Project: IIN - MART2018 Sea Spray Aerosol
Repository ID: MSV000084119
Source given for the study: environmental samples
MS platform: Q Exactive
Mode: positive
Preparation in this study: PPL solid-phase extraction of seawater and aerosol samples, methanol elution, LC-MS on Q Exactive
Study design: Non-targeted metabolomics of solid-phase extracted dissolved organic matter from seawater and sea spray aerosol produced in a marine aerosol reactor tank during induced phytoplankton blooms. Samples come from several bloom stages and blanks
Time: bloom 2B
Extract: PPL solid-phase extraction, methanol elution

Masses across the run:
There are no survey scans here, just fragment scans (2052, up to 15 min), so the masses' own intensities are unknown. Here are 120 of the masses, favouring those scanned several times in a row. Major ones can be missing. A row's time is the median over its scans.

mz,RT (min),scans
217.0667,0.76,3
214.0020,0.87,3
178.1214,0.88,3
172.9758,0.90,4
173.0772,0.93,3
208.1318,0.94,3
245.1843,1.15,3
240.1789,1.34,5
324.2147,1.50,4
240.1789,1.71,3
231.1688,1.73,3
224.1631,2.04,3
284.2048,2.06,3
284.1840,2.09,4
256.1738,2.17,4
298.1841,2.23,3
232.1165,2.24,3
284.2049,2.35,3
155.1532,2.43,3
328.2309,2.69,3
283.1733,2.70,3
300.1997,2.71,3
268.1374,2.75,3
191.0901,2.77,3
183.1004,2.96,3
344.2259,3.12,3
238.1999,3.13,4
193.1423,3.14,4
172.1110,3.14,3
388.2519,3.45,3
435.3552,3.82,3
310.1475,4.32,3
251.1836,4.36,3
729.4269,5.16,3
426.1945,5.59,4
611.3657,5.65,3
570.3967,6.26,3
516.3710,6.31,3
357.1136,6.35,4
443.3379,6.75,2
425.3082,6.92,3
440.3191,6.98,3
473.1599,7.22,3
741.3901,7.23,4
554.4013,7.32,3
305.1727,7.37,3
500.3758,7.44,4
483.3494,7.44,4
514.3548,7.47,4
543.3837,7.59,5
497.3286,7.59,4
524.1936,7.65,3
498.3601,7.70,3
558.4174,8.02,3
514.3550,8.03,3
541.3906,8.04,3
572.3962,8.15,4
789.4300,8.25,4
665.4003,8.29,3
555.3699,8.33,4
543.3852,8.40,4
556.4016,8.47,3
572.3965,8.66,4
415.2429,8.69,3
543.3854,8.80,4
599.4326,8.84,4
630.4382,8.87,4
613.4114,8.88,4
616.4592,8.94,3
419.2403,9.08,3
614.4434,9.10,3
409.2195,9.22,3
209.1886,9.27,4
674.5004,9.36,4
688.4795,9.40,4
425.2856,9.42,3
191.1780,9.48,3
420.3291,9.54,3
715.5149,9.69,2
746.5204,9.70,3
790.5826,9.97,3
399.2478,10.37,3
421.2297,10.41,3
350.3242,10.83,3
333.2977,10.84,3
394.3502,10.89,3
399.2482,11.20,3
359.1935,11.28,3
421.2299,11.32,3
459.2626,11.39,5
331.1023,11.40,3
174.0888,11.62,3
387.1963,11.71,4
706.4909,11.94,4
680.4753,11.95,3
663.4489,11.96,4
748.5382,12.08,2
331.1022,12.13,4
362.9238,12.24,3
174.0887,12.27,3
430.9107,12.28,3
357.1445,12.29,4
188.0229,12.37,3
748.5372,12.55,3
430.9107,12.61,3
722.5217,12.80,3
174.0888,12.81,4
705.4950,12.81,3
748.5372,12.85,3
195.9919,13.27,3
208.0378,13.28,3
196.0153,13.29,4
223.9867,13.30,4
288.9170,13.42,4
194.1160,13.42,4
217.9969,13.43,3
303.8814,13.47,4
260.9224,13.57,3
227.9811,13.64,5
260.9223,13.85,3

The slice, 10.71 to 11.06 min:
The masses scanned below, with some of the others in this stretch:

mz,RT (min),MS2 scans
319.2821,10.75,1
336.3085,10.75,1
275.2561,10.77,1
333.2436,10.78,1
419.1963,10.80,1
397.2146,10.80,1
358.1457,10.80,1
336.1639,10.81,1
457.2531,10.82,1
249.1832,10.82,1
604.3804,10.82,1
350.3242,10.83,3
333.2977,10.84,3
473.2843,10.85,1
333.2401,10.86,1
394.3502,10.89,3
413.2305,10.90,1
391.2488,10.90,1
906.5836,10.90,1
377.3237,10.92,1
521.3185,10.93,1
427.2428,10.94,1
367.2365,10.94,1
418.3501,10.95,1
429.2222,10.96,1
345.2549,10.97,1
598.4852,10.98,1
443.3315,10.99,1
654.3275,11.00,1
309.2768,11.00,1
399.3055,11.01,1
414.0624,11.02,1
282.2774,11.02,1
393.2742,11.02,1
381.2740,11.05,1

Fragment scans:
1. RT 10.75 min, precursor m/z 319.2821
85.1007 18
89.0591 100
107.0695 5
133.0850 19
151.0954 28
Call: [M+H]+ of Triethylene Glycol Monododecyl Ether (C18H38O4); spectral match. CCCCCCCCCCCCOCCOCCOCCO Branching and double-bond position are not determined by this spectrum.
Annotated peaks: 151.0954 C6H15O4+ (C12H24 lost); 107.0695 C4H11O3+; 85.1007 C6H13+

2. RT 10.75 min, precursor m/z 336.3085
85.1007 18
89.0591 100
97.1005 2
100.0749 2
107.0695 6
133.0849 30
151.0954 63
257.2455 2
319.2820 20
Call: Appears at about the same time as scan 1, and the two masses fit one molecule, C18H38O4, as [M+H]+ there and [M+NH4]+ here. [M+NH4]+ of C18H38O4; probably Triethylene Glycol Monododecyl Ether, CCCCCCCCCCCCOCCOCCOCCO or a near isomer. (p = 0.72). Likely class: Organooxygen compounds.
Annotated peaks: 319.2820 C18H39O4+ (NH3 lost); 151.0954 C6H15O4+ (C12H27N lost); 107.0695 C4H11O3+; 85.1007 C6H13+

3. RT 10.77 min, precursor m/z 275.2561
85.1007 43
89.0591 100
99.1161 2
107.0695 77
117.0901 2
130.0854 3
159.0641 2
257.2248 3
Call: [M+H]+ of C16H34O3; probably 2-(2-dodecoxyethoxy)ethanol, CCCCCCCCCCCCOCCOCCO or a near isomer. (p = 0.76). Likely class: Organooxygen compounds.
Annotated peaks: 107.0695 C4H11O3+ (C12H24 lost); 85.1007 C6H13+ (C10H22O3 lost)

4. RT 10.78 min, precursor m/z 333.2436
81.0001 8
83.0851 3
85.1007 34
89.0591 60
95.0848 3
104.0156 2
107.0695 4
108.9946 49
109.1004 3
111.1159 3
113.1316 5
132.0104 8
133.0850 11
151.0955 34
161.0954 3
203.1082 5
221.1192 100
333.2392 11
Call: Small ions: 133.0850 C6H13O3+, 89.0591 C4H9O2+, 85.1007 C6H13+. Possible markers: 89.0591 (polyethylene glycol unit). No formula scored well. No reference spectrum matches.

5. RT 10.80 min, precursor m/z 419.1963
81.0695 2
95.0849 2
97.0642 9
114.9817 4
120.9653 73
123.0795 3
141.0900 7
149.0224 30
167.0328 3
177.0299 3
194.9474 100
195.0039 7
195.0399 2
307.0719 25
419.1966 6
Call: Small ions: 141.0900 C8H13O2+, 97.0642 C6H9O+. No formula scored well. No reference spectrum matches.

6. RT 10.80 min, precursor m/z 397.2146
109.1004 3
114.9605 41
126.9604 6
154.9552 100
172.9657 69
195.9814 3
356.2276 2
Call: Formula candidates: C18H38O5PS+ 0.72. The first would be C18H37O5PS as [M+H]+. Assuming C18H38O5PS+: assigned ions: 172.9657 C2H6O5PS+, 154.9552 C2H4O4PS+, 126.9604 CH4O3PS+, 114.9605 H4O3PS+. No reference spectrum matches.

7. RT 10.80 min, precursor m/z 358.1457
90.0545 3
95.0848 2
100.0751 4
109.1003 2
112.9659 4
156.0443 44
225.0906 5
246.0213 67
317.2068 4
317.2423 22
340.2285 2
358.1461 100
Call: Best ion formula, uncertain: C15H29NNaO3S2+. (p = 0.70).
Annotated peaks: 358.1461 C15H29NNaO3S2+ (precursor); 246.0213 C7H13NNaO3S2+ (C8H16 lost); 225.0906 C10H18NaO2S+ (C5H11NOS lost); 112.9659 C2H2NaO2S+; 100.0751 C5H10NO+; 90.0545 C3H8NO2+

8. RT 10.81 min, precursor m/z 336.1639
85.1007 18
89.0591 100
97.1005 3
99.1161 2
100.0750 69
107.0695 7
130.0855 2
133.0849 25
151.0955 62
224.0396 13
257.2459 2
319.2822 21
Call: Mass differences fit C8H13NO5 to 133.0849. Small ions: 151.0955 C6H15O4+, 133.0849 C6H13O3+, 107.0695 C4H11O3+, 100.0750 C5H10NO+, 89.0591 C4H9O2+, 85.1007 C6H13+. Possible markers: 133.0849 (polyethylene glycol unit), 89.0591 (polyethylene glycol unit). Formula candidates: C14H26NO8+ 0.13. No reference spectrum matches.

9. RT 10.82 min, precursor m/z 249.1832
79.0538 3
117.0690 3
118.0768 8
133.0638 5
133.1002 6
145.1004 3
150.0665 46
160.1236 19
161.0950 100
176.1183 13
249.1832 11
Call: Likely formula C16H24O2 ([M+H]+, ion C16H25O2+). (p = 0.85).
Annotated peaks: 249.1832 C16H25O2+ (precursor); 176.1183 C12H16O+•; 161.0950 C11H13O+ (C5H12O lost); 160.1236 C12H16+•; 150.0665 C9H10O2+•; 133.1002 C10H13+ (C6H12O2 lost); 133.0638 C9H9O+ (C7H16O lost)

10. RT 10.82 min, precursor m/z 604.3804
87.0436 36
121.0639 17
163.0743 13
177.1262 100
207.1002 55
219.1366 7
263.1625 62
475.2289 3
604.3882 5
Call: [M+NH4]+ of C34H50O8, probably Cc1cc(CCC(=O)OCCOCCOCCOC(=O)CCc2cc(C)c(O)c(C(C)(C)C)c2)cc(C(C)(C)C)c1O. (p = 0.85). Likely class: Benzene and substituted derivatives.
Annotated peaks: 263.1625 C16H23O3+; 219.1366 C14H19O2+; 207.1002 C12H15O3+; 177.1262 C12H17O+; 163.0743 C10H11O2+; 121.0639 C8H9O+; 87.0436 C4H7O2+
Chance of each structure for C34H50O8 [M+NH4]+: 0.85 Cc1cc(CCC(=O)OCCOCCOCCOC(=O)CCc2cc(C)c(O)c(C(C)(C)C)c2)cc(C(C)(C)C)c1O; 0.15 not listed

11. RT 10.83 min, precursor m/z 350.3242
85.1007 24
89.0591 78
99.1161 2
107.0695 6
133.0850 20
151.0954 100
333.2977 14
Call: [M+NH4]+ of C19H40O4; a weak lead is 2-[2-(2-tridecoxyethoxy)ethoxy]ethanol, CCCCCCCCCCCCCOCCOCCOCCO or something close to it. (p = 0.57). Likely class: Organooxygen compounds.
Annotated peaks: 333.2977 C19H41O4+ (NH3 lost); 151.0954 C6H15O4+ (C13H29N lost); 107.0695 C4H11O3+; 85.1007 C6H13+

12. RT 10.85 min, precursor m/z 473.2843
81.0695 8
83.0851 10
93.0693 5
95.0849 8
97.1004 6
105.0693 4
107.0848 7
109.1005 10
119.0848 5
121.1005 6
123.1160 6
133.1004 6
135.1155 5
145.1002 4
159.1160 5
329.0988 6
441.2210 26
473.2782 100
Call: Small ions: 159.1160 C12H15+, 145.1002 C11H13+, 135.1155 C10H15+, 133.1004 C10H13+, 123.1160 C9H15+, 121.1005 C9H13+, 119.0848 C9H11+, 109.1005 C8H13+, 107.0848 C8H11+, 105.0693 C8H9+, 97.1004 C7H13+, 95.0849 C7H11+, 93.0693 C7H9+, 83.0851 C6H11+, 81.0695 C6H9+. No formula scored well. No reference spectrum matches.

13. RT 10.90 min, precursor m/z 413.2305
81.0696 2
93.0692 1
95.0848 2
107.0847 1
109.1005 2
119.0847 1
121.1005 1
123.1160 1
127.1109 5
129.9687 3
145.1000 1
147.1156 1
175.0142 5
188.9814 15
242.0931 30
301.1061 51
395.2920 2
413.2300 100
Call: Likely formula C20H38O5S ([M+Na]+, ion C20H38NaO5S+). (p = 0.70).
Annotated peaks: 413.2300 C20H38NaO5S+ (precursor); 301.1061 C12H22NaO5S+ (C8H16 lost); 188.9814 C4H6NaO5S+; 127.1109 C8H15O+; 109.1005 C8H13+; 95.0848 C7H11+
Chance of each structure for C20H38O5S [M+Na]+: 0.11 CCCCC(CC)COC(=O)CS(=O)CC(=O)OCC(CC)CCCC (in silico); 0.89 not listed

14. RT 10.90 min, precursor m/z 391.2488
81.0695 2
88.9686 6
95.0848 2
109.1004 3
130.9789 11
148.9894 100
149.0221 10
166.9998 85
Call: Elutes with scan 13, and together they fit one molecule, C20H38O5S, as [M+Na]+ there and [M+H]+ here. That would make the ion C20H39O5S+.
Annotated peaks: 166.9998 C4H7O5S+; 148.9894 C4H5O4S+; 130.9789 C4H3O3S+; 88.9686 C2HO2S+
Chance of each structure for C20H38O5S [M+H]+: 0.13 CCCCC(CC)COC(=O)CS(=O)CC(=O)OCC(CC)CCCC (in silico); 0.04 bis(2-ethylhexyl) 2-hydroxysulfanylbutanedioate, CCCCC(CC)COC(=O)CC(SO)C(=O)OCC(CC)CCCC; 0.83 not listed

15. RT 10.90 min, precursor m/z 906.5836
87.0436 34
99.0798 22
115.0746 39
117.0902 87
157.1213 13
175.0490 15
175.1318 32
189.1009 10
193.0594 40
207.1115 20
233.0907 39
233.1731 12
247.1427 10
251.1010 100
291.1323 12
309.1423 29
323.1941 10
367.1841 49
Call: Small ions: 157.1213 C9H17O2+, 117.0902 C6H13O2+, 115.0746 C6H11O2+, 99.0798 C6H11O+, 87.0436 C4H7O2+. No formula scored well. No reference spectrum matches.

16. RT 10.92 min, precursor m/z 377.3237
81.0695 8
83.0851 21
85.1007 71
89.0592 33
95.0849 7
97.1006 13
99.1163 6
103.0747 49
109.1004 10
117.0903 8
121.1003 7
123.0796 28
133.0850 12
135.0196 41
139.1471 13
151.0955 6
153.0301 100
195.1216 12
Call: Likely formula C21H44O5 ([M+H]+, ion C21H45O5+). (p = 0.94). Likely class: Organooxygen compounds.
Annotated peaks: 195.1216 C8H19O5+ (C13H26 lost); 151.0955 C6H15O4+; 139.1471 C10H19+; 123.0796 C8H11O+; 121.1003 C9H13+; 117.0903 C6H13O2+; 109.1004 C8H13+; 103.0747 C5H11O2+; 99.1163 C7H15+; 97.1006 C7H13+; 95.0849 C7H11+; 85.1007 C6H13+; 83.0851 C6H11+; 81.0695 C6H9+

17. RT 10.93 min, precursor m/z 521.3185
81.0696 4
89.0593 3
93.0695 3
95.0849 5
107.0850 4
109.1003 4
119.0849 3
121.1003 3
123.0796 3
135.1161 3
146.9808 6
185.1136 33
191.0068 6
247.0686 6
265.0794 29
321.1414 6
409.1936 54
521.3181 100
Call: Best ion formula, uncertain: C24H51NaO8P+. (p = 0.50).
Annotated peaks: 521.3181 C24H51NaO8P+ (precursor); 409.1936 C16H35NaO8P+ (C8H16 lost); 321.1414 C12H27NaO6P+; 265.0794 C8H19NaO6P+; 247.0686 C8H17NaO5P+; 191.0068 C4H9NaO5P+; 185.1136 C8H18NaO3+; 146.9808 C2H5NaO4P+; 135.1161 C10H15+; 123.0796 C8H11O+; 121.1003 C9H13+; 119.0849 C9H11+; 109.1003 C8H13+; 107.0850 C8H11+; 95.0849 C7H11+; 93.0695 C7H9+; 89.0593 C4H9O2+; 81.0696 C6H9+

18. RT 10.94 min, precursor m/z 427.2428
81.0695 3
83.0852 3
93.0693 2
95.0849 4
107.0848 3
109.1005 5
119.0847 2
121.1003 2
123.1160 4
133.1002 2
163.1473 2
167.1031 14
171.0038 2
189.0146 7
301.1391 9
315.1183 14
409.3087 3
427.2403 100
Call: Best ion formula, uncertain: C24H36NaO5+. (p = 0.60).
Annotated peaks: 427.2403 C24H36NaO5+ (precursor); 315.1183 C16H20NaO5+ (C8H16 lost); 301.1391 C16H22NaO4+ (C8H14O lost); 189.0146 C8H6NaO4+; 167.1031 C8H16NaO2+; 163.1473 C12H19+; 133.1002 C10H13+; 123.1160 C9H15+; 121.1003 C9H13+; 119.0847 C9H11+; 109.1005 C8H13+; 107.0848 C8H11+; 95.0849 C7H11+; 93.0693 C7H9+; 83.0852 C6H11+; 81.0695 C6H9+

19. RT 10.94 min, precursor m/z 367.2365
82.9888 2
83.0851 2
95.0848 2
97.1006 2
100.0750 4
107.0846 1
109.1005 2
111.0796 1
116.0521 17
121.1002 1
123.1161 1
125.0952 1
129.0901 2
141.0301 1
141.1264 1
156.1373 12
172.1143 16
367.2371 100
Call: Small ions: 156.1373 C9H18NO+, 141.1264 C9H17O+, 129.0901 C7H13O2+, 125.0952 C8H13O+, 123.1161 C9H15+, 121.1002 C9H13+, 111.0796 C7H11O+, 109.1005 C8H13+, 107.0846 C8H11+, 100.0750 C5H10NO+, 97.1006 C7H13+, 95.0848 C7H11+, 83.0851 C6H11+. No formula scored well. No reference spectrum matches.

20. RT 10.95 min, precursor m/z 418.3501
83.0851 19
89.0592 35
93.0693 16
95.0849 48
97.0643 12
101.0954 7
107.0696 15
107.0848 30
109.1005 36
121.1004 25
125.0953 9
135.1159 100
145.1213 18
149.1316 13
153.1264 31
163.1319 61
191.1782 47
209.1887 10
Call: Likely formula C23H44O5 ([M+NH4]+, ion C23H48NO5+). (p = 0.77).
Annotated peaks: 209.1887 C14H25O+; 191.1782 C14H23+; 163.1319 C8H19O3+; 153.1264 C10H17O+; 149.1316 C11H17+; 145.1213 C8H17O2+; 135.1159 C10H15+; 125.0953 C8H13O+; 121.1004 C9H13+; 109.1005 C8H13+; 107.0848 C8H11+; 107.0696 C4H11O3+; 101.0954 C6H13O+; 97.0643 C6H9O+; 95.0849 C7H11+; 93.0693 C7H9+; 83.0851 C6H11+

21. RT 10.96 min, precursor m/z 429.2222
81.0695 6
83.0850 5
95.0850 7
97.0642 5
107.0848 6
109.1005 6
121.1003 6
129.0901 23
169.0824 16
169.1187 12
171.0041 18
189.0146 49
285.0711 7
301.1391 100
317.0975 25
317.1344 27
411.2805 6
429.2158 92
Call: Likely formula C23H34O6 ([M+Na]+, ion C23H34NaO6+). (p = 0.76).
Annotated peaks: 317.1344 C16H22NaO5+ (C7H12O lost); 317.0975 C15H18NaO6+ (C8H16 lost); 301.1391 C16H22NaO4+ (C7H12O2 lost); 285.0711 C14H14NaO5+ (C9H20O lost); 189.0146 C8H6NaO4+; 169.1187 C8H18NaO2+; 169.0824 C7H14NaO3+; 129.0901 C7H13O2+; 121.1003 C9H13+; 109.1005 C8H13+; 107.0848 C8H11+; 97.0642 C6H9O+; 95.0850 C7H11+; 83.0850 C6H11+; 81.0695 C6H9+
Chance of each structure for C23H34O6 [M+Na]+: 0.10 CCCCCCCCOC(=O)c1ccccc1C(=O)OCC1(CC)COCOC1; 0.90 not listed

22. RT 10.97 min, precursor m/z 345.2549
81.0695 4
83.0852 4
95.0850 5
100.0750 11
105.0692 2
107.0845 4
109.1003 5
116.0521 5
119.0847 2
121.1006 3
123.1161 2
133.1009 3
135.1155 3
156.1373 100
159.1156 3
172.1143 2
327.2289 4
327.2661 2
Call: Small ions: 156.1373 C9H18NO+, 100.0750 C5H10NO+, 95.0850 C7H11+. Formula candidates: C18H37N2O2S+ 0.10. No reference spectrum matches.

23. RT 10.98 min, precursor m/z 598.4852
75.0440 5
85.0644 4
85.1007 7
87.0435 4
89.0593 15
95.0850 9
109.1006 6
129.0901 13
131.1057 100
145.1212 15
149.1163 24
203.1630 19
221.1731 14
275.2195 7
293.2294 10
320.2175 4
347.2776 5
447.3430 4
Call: Best ion formula, uncertain: C31H68NO9+. (p = 0.69).
Annotated peaks: 293.2294 C15H33O5+; 275.2195 C15H31O4+; 221.1731 C11H25O4+; 203.1630 C11H23O3+; 149.1163 C7H17O3+; 145.1212 C8H17O2+; 131.1057 C7H15O2+; 129.0901 C7H13O2+; 109.1006 C8H13+; 95.0850 C7H11+; 87.0435 C4H7O2+; 85.1007 C6H13+; 85.0644 C5H9O+; 75.0440 C3H7O2+

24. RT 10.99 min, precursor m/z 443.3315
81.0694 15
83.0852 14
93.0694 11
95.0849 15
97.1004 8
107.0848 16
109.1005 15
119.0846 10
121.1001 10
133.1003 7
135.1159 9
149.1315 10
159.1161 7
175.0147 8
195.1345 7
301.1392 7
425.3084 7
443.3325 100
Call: Best ion formula, uncertain: C23H48NaO6+. This ion alone may not settle the call. (p = 0.60).
Annotated peaks: 443.3325 C23H48NaO6+ (precursor); 195.1345 C10H20NaO2+; 159.1161 C12H15+; 149.1315 C11H17+; 135.1159 C10H15+; 133.1003 C10H13+; 121.1001 C9H13+; 119.0846 C9H11+; 109.1005 C8H13+; 107.0848 C8H11+; 97.1004 C7H13+; 95.0849 C7H11+; 93.0694 C7H9+; 83.0852 C6H11+; 81.0694 C6H9+

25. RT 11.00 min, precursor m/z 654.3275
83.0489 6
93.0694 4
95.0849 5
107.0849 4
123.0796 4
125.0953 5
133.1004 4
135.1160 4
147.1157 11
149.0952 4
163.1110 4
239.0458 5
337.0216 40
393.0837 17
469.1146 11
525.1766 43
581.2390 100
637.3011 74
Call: Tentatively CC(C)(C)c1ccc(OP2(=O)OCC3(CO2)COP(=O)(Oc2ccc(C(C)(C)C)cc2C(C)(C)C)OC3)c(C(C)(C)C)c1 (C33H50O8P2, [M+NH4]+). (p = 0.64).
Annotated peaks: 637.3011 C33H51O8P2+ (NH3 lost); 581.2390 C29H43O8P2+ (C4H11N lost); 525.1766 C25H35O8P2+ (C8H19N lost); 469.1146 C21H27O8P2+ (C12H27N lost); 393.0837 C15H23O8P2+; 337.0216 C11H15O8P2+; 239.0458 C11H12O4P+; 147.1157 C11H15+; 135.1160 C10H15+; 125.0953 C8H13O+; 107.0849 C8H11+; 95.0849 C7H11+; 93.0694 C7H9+; 83.0489 C5H7O+
Chance of each structure for C33H50O8P2 [M+NH4]+: 0.64 CC(C)(C)c1ccc(OP2(=O)OCC3(CO2)COP(=O)(Oc2ccc(C(C)(C)C)cc2C(C)(C)C)OC3)c(C(C)(C)C)c1; 0.36 not listed

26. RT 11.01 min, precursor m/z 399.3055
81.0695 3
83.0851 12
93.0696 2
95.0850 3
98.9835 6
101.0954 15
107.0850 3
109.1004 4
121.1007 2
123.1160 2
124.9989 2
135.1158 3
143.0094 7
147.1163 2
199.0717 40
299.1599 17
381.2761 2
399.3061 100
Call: Small ions: 135.1158 C10H15+, 121.1007 C9H13+, 109.1004 C8H13+, 107.0850 C8H11+, 101.0954 C6H13O+, 95.0850 C7H11+, 83.0851 C6H11+, 81.0695 C6H9+. No formula scored well. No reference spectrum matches.

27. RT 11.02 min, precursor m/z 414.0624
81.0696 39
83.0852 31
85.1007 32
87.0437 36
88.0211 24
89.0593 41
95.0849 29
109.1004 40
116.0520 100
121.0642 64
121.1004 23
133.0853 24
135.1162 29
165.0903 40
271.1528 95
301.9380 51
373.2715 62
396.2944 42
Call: Small ions: 165.0903 C10H13O2+, 135.1162 C10H15+, 133.0853 C6H13O3+, 121.1004 C9H13+, 121.0642 C8H9O+, 109.1004 C8H13+, 95.0849 C7H11+, 89.0593 C4H9O2+, 87.0437 C4H7O2+, 85.1007 C6H13+, 83.0852 C6H11+, 81.0696 C6H9+. Possible markers: 133.0853 (polyethylene glycol unit), 89.0593 (polyethylene glycol unit). No formula scored well. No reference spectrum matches.

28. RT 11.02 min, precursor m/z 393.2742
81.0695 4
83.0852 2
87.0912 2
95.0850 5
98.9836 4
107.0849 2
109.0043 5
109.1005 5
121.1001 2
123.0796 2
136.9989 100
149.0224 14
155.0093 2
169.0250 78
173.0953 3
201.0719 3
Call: Formula candidates: C20H42O5P+ 0.18. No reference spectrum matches.

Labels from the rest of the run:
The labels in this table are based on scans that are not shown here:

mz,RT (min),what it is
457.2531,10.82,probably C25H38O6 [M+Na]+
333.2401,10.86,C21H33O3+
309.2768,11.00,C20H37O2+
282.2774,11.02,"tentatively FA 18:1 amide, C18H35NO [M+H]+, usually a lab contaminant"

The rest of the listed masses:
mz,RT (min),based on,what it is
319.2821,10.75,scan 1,"putatively Triethylene Glycol Monododecyl Ether or an isomer, C18H38O4 [M+H]+, usually a lab contaminant"
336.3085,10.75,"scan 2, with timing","probably [M+NH4]+ of the molecule that gives 319.2821 (putatively Triethylene Glycol Monododecyl Ether or an isomer), usually a lab contaminant"
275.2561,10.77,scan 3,"likely 2-(2-dodecoxyethoxy)ethanol or an isomer, C16H34O3 [M+H]+, usually a lab contaminant"
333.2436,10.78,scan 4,not assigned
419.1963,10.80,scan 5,not assigned
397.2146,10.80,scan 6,not assigned
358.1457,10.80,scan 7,tentatively C15H29NNaO3S2+
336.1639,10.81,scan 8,not assigned
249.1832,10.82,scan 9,probably C16H24O2 [M+H]+
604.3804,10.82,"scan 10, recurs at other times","likely Cc1cc(CCC(=O)OCCOCCOCCOC(=O)CCc2cc(C)c(O)c(C(C)(C)C)c2)cc(C(C)(C)C)c1O, C34H50O8 [M+NH4]+, usually a lab contaminant (perhaps background, or a peak's tail)"
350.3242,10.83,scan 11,"tentatively 2-[2-(2-tridecoxyethoxy)ethoxy]ethanol or an isomer, C19H40O4 [M+NH4]+, usually a lab contaminant"
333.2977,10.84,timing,"probably [M+H]+ of the molecule that gives 350.3242 (tentatively 2-[2-(2-tridecoxyethoxy)ethoxy]ethanol or an isomer), usually a lab contaminant"
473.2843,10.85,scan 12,not assigned
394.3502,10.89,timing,probably [M+NH4]+ of the molecule that gives 377.3237 (C21H44O5)
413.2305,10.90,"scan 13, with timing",probably [M+Na]+ of the molecule that gives 391.2488 (C20H38O5S)
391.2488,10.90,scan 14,probably C20H38O5S [M+H]+
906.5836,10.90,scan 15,not assigned
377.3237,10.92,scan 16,probably C21H44O5 [M+H]+
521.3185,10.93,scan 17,tentatively C24H51NaO8P+
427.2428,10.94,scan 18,tentatively C24H36NaO5+
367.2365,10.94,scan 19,not assigned
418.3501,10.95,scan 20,probably C23H44O5 [M+NH4]+
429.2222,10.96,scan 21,probably C23H34O6 [M+Na]+
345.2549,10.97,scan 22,not assigned
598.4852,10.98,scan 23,tentatively C31H68NO9+
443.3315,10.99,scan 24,tentatively C23H48NaO6+
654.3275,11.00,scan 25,"tentatively CC(C)(C)c1ccc(OP2(=O)OCC3(CO2)COP(=O)(Oc2ccc(C(C)(C)C)cc2C(C)(C)C)OC3)c(C(C)(C)C)c1, C33H50O8P2 [M+NH4]+, usually a lab contaminant"
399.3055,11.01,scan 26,not assigned
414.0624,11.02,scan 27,not assigned
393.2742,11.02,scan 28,not assigned
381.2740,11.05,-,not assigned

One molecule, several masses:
- At 10.75 min, 2 masses probably come from one molecule, putatively Triethylene Glycol Monododecyl Ether or an isomer (C18H38O4), usually a lab contaminant: 319.2821 [M+H]+ and 336.3085 [M+NH4]+.
- At 10.83 min, 2 masses probably come from one molecule, tentatively 2-[2-(2-tridecoxyethoxy)ethoxy]ethanol or an isomer (C19H40O4), usually a lab contaminant: 350.3242 [M+NH4]+ and 333.2977 [M+H]+.
- At 10.90 min, 2 masses probably come from one molecule, C20H38O5S: 391.2488 [M+H]+ and 413.2305 [M+Na]+.
- At 10.92 min, 2 masses probably come from one molecule, C21H44O5: 377.3237 [M+H]+ and 394.3502 [M+NH4]+.